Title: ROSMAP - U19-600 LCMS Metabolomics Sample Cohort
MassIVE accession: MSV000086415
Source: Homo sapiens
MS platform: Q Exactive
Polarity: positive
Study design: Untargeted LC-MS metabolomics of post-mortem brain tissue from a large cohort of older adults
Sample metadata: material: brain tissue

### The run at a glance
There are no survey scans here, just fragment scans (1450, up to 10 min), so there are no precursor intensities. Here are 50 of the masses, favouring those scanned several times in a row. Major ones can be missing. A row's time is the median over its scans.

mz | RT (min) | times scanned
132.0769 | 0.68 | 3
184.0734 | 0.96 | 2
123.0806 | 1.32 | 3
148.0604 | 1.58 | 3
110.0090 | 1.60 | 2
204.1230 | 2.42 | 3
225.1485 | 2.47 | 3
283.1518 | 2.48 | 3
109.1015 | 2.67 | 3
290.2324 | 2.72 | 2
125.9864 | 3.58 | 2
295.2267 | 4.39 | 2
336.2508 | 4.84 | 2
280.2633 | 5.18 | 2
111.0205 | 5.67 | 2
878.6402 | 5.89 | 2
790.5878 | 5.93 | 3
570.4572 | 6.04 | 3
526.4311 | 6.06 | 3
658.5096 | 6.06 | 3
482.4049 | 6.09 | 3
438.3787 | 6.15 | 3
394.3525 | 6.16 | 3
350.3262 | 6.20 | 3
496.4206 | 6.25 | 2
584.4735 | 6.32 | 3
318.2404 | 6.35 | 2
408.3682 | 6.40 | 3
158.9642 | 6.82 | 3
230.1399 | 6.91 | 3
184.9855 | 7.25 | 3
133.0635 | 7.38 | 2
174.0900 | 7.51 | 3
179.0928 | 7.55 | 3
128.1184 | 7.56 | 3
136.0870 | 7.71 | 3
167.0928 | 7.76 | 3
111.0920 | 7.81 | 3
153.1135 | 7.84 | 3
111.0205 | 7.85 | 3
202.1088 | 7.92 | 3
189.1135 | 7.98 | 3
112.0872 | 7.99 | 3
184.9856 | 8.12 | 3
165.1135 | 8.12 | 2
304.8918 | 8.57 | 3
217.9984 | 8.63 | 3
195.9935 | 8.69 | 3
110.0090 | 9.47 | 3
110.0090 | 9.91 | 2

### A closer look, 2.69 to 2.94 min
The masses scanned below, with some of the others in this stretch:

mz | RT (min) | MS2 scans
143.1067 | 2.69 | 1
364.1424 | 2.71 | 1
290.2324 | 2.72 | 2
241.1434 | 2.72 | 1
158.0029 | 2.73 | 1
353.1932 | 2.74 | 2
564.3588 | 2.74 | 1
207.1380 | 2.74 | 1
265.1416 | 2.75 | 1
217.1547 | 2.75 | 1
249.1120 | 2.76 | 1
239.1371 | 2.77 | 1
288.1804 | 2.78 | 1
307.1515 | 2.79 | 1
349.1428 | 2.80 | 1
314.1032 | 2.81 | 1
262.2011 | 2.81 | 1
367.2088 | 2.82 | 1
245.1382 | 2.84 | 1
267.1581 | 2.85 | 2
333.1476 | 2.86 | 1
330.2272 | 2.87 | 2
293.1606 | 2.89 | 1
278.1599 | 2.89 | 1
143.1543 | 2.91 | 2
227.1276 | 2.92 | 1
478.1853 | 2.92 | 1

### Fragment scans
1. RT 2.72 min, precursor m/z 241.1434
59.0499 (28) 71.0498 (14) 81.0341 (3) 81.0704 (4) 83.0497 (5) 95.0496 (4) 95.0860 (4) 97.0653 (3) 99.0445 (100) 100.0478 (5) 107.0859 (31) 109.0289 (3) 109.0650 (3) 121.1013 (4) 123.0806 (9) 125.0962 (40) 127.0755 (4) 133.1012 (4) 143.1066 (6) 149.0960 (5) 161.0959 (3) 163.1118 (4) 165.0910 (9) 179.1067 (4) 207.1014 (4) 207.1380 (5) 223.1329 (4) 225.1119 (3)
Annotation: Likely formula C13H20O4 ([M+H]+, ion C13H21O4+).
Assigned peaks:
- 223.1329: C13H19O3+ (H2O lost)
- 165.0910: C10H13O2+ (C3H8O2 lost)
- 149.0960: C10H13O+ (C3H8O3 lost)
- 143.1066: C8H15O2+ (C5H6O2 lost)
- 133.1012: C10H13+ (C3H8O4 lost)
- 127.0755: C7H11O2+ (C6H10O2 lost)
- 125.0962: C8H13O+ (C5H8O3 lost)
- 123.0806: C8H11O+ (C5H10O3 lost)
- 121.1013: C9H13+ (C4H8O4 lost)
- 107.0859: C8H11+ (C5H10O4 lost)
- 99.0445: C5H7O2+ (C8H14O2 lost)
- 95.0860: C7H11+ (C6H10O4 lost)
- 83.0497: C5H7O+ (C8H14O3 lost)
- 81.0704: C6H9+ (C7H12O4 lost)
- 71.0498: C4H7O+ (C9H14O3 lost)
- 59.0499: C3H7O+ (C10H14O3 lost)
Ranked candidates for C13H20O4 [M+H]+:
- 6,6-dimethylundecane-2,5,7,10-tetrone, CC(=O)CCC(=O)C(C)(C)C(=O)CCC(C)=O (in silico) 13%
- tridecane-2,5,9,12-tetrone, CC(=O)CCC(=O)CCCC(=O)CCC(C)=O 8%
- CC12CCC3(OO1)C(C)(C)CCC(=O)C3(C)O2 3%
- something else 76%

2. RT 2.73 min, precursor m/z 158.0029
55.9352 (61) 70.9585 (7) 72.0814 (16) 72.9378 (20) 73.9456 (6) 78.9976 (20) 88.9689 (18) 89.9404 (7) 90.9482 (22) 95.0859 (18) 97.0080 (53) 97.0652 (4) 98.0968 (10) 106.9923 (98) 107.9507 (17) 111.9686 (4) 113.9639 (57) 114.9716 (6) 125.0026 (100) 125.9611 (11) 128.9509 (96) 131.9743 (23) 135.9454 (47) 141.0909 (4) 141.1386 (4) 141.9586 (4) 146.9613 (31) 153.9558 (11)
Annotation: Probably not a sample metabolite as such: iron adduct ion, FeC5H10O2+. A better scan would help confirm this.

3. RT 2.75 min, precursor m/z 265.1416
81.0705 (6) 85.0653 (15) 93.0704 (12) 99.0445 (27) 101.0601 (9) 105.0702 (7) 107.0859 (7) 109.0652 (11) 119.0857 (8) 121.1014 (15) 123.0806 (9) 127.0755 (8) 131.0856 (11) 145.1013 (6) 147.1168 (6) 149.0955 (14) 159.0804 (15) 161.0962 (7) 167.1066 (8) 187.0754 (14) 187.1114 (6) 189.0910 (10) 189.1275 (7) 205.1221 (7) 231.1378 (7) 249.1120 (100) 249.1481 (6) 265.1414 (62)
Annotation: Ion formula probably C13H22NaO4+. This ion alone may not settle the call.

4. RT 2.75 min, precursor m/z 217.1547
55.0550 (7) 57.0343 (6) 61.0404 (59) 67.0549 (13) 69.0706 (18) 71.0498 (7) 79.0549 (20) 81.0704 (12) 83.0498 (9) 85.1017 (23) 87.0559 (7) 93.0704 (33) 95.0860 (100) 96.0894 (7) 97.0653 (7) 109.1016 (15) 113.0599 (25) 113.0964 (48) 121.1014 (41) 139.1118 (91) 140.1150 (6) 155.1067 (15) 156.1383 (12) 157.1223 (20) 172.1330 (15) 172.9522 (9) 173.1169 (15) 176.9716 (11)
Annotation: Likely formula C10H20N2O3 ([M+H]+, ion C10H21N2O3+). A better scan would help confirm this.
Assigned peaks:
- 173.1169: C9H17O3+ (CH4N2 lost)
- 172.1330: C9H18NO2+ (CH3NO lost)
- 157.1223: C9H17O2+ (CH4N2O lost)
- 156.1383: C9H18NO+ (CH3NO2 lost)
- 155.1067: C9H15O2+ (CH6N2O lost)
- 139.1118: C9H15O+ (CH6N2O2 lost)
- 121.1014: C9H13+
- 113.0964: C7H13O+ (C3H8N2O2 lost)
- 113.0599: C6H9O2+ (C4H12N2O lost)
- 109.1016: C8H13+ (C2H8N2O3 lost)
- 97.0653: C6H9O+ (C4H12N2O2 lost)
- 95.0860: C7H11+ (C3H10N2O3 lost)
- 93.0704: C7H9+
- 87.0559: C3H7N2O+ (C7H14O2 lost)
- 85.1017: C6H13+ (C4H8N2O3 lost)
- 83.0498: C5H7O+ (C5H14N2O2 lost)
- 81.0704: C6H9+ (C4H12N2O3 lost)
- 79.0549: C6H7+
- 71.0498: C4H7O+ (C6H14N2O2 lost)
- 69.0706: C5H9+ (C5H12N2O3 lost)
- 67.0549: C5H7+ (C5H14N2O3 lost)
- 57.0343: C3H5O+ (C7H16N2O2 lost)
- 55.0550: C4H7+ (C6H14N2O3 lost)

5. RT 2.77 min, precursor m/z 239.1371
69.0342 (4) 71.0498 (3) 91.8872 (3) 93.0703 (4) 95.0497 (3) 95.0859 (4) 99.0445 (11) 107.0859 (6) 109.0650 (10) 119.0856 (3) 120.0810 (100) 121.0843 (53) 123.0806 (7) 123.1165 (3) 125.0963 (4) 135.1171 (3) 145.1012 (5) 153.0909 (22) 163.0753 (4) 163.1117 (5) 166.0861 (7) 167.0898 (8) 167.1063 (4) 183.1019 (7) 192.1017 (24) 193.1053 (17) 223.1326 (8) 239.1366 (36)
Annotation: Elutes with scan 4, and the two masses fit one molecule, C10H20N2O3, as [M+H]+ there and [M+Na]+ here. Without that clue: Small ions: 99.0445 C5H7O2+. No formula scored well. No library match.

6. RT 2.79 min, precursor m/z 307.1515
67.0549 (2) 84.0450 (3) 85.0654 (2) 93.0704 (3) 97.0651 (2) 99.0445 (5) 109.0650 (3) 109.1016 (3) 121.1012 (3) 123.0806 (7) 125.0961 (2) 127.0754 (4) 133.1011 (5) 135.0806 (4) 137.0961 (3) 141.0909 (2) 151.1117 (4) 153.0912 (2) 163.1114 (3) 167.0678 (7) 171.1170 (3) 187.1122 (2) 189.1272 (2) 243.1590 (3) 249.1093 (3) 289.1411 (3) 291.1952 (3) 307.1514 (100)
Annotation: Mass differences fit H2O to 289.1411. Small ions: 171.1170 C13H15+, 151.1117 C10H15O+, 137.0961 C9H13O+, 135.0806 C9H11O+, 133.1011 C10H13+, 127.0754 C7H11O2+, 125.0961 C8H13O+, 123.0806 C8H11O+, 121.1012 C9H13+, 109.1016 C8H13+, 109.0650 C7H9O+, 99.0445 C5H7O2+, 97.0651 C6H9O+, 93.0704 C7H9+, 85.0654 C5H9O+, 84.0450 C4H6NO+, 67.0549 C5H7+. Possible markers: 84.0450 (glutamate or glutamine fragment). No formula scored well. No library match.

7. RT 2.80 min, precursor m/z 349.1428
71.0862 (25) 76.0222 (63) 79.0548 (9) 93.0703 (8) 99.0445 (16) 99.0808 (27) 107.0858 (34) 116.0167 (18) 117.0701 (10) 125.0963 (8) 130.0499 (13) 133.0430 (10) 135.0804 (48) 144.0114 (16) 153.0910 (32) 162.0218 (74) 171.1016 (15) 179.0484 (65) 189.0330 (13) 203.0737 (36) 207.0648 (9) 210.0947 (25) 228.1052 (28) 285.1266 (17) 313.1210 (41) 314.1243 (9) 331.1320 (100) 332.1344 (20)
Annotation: Likely formula C14H24N2O6S ([M+H]+, ion C14H25N2O6S+). Likely class: Carboxylic acids and derivatives.
Assigned peaks:
- 285.1266: C13H21N2O3S+ (CH2O2 + H2O lost)
- 228.1052: C11H18NO2S+ (C3H7NO4 lost)
- 210.0947: C11H16NOS+ (C3H9NO5 lost)
- 207.0648: C11H11O4+
- 203.0737: C9H15O3S+ (C5H10N2O3 lost)
- 189.0330: C6H9N2O3S+ (C8H16O3 lost)
- 179.0484: C5H11N2O3S+ (C9H14O3 lost)
- 171.1016: C9H15O3+ (C5H10N2O3S lost)
- 162.0218: C5H8NO3S+ (C9H17NO3 lost)
- 153.0910: C9H13O2+ (C5H12N2O4S lost)
- 144.0114: C5H6NO2S+
- 135.0804: C9H11O+
- 133.0430: C4H9N2OS+
- 130.0499: C5H8NO3+
- 125.0963: C8H13O+
- 117.0701: C9H9+
- 116.0167: C4H6NOS+
- 107.0858: C8H11+
- 99.0808: C6H11O+
- 99.0445: C5H7O2+
- 93.0703: C7H9+
- 79.0548: C6H7+
- 76.0222: C2H6NS+
- 71.0862: C5H11+
Ranked candidates for C14H24N2O6S [M+H]+:
- CCCCCC(=O)C(CC(=O)O)SCC(N)C(=O)NCC(=O)O (in silico) 10%
- something else 90%

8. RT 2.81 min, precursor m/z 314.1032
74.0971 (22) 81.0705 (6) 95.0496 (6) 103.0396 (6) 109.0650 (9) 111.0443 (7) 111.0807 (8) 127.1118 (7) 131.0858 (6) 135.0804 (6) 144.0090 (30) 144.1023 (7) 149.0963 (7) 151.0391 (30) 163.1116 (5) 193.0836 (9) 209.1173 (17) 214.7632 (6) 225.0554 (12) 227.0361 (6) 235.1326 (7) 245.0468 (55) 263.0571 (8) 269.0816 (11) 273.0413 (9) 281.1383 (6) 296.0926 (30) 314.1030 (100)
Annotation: Likely formula C12H21NO5S ([M+Na]+, ion C12H21NNaO5S+). Likely class: Carboxylic acids and derivatives. A better scan would help confirm this.
Assigned peaks:
- 314.1030: C12H21NNaO5S+ (precursor)
- 296.0926: C12H19NNaO4S+ (H2O lost)
- 269.0816: C11H18NaO4S+ (CH3NO lost)
- 245.0468: C8H14NaO5S+ (C4H7N lost)
- 227.0361: C8H12NaO4S+ (C4H9NO lost)
- 225.0554: C9H14NaO3S+ (C3H7NO2 lost)
- 209.1173: C12H17O3+
- 193.0836: C9H14NaO3+ (C3H7NO2S lost)
- 163.1116: C11H15O+
- 151.0391: C8H7O3+
- 149.0963: C10H13O+
- 144.1023: C7H14NO2+ (C5H7NaO3S lost)
- 135.0804: C9H11O+
- 131.0858: C10H11+
- 127.1118: C8H15O+ (C4H6NNaO4S lost)
- 111.0807: C7H11O+
- 111.0443: C6H7O2+
- 109.0650: C7H9O+
- 103.0396: C4H7O3+
- 95.0496: C6H7O+
- 81.0705: C6H9+
- 74.0971: C4H12N+

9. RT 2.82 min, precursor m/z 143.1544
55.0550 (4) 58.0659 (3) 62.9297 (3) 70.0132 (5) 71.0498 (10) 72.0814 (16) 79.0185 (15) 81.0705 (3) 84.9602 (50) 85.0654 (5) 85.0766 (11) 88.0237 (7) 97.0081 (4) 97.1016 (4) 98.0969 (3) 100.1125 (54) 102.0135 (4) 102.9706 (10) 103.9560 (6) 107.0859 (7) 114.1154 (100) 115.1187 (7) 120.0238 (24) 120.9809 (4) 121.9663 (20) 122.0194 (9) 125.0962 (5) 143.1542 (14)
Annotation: Likely formula C8H18N2 ([M+H]+, ion C8H19N2+).
Assigned peaks:
- 143.1542: C8H19N2+ (precursor)
- 100.1125: C6H14N+ (C2H5N lost)
- 85.0766: C4H9N2+ (C4H10 lost)
- 72.0814: C4H10N+ (C4H9N lost)

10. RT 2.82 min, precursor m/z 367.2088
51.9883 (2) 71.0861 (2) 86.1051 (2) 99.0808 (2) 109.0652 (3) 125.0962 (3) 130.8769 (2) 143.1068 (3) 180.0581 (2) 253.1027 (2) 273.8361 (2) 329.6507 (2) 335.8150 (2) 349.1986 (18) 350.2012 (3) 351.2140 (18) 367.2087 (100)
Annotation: Likely formula C18H32O6 ([M+Na]+, ion C18H32NaO6+).

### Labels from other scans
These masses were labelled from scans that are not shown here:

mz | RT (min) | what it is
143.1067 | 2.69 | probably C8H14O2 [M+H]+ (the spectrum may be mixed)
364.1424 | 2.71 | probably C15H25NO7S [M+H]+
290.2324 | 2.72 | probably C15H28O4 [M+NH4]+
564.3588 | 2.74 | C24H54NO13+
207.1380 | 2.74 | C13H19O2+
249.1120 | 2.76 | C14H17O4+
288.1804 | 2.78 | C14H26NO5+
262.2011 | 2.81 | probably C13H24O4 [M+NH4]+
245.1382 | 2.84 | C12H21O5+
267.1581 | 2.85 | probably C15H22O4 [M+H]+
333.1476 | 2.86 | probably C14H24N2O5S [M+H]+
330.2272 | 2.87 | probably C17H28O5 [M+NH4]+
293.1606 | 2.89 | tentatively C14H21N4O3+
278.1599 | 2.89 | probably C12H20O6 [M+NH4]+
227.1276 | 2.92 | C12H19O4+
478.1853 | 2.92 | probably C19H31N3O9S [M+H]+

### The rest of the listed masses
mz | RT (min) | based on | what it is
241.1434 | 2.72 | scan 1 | probably C13H20O4 [M+H]+
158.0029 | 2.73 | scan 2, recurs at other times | probably an iron adduct ion (perhaps background, or a peak's tail)
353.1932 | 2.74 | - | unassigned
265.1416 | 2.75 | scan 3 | tentatively C13H22NaO4+
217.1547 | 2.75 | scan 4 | probably C10H20N2O3 [M+H]+
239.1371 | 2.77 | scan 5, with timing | probably [M+Na]+ of the molecule that gives 217.1547 (C10H20N2O3)
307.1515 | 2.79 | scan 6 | unassigned
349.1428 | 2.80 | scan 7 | probably C14H24N2O6S [M+H]+
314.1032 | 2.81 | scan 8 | probably C12H21NO5S [M+Na]+
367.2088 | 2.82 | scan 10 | probably C18H32O6 [M+Na]+
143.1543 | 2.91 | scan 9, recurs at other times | probably C8H18N2 [M+H]+ (perhaps background, or a peak's tail)

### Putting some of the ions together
- At 2.75 min, 2 masses probably come from one molecule, C10H20N2O3: 217.1547 [M+H]+ and 239.1371 [M+Na]+.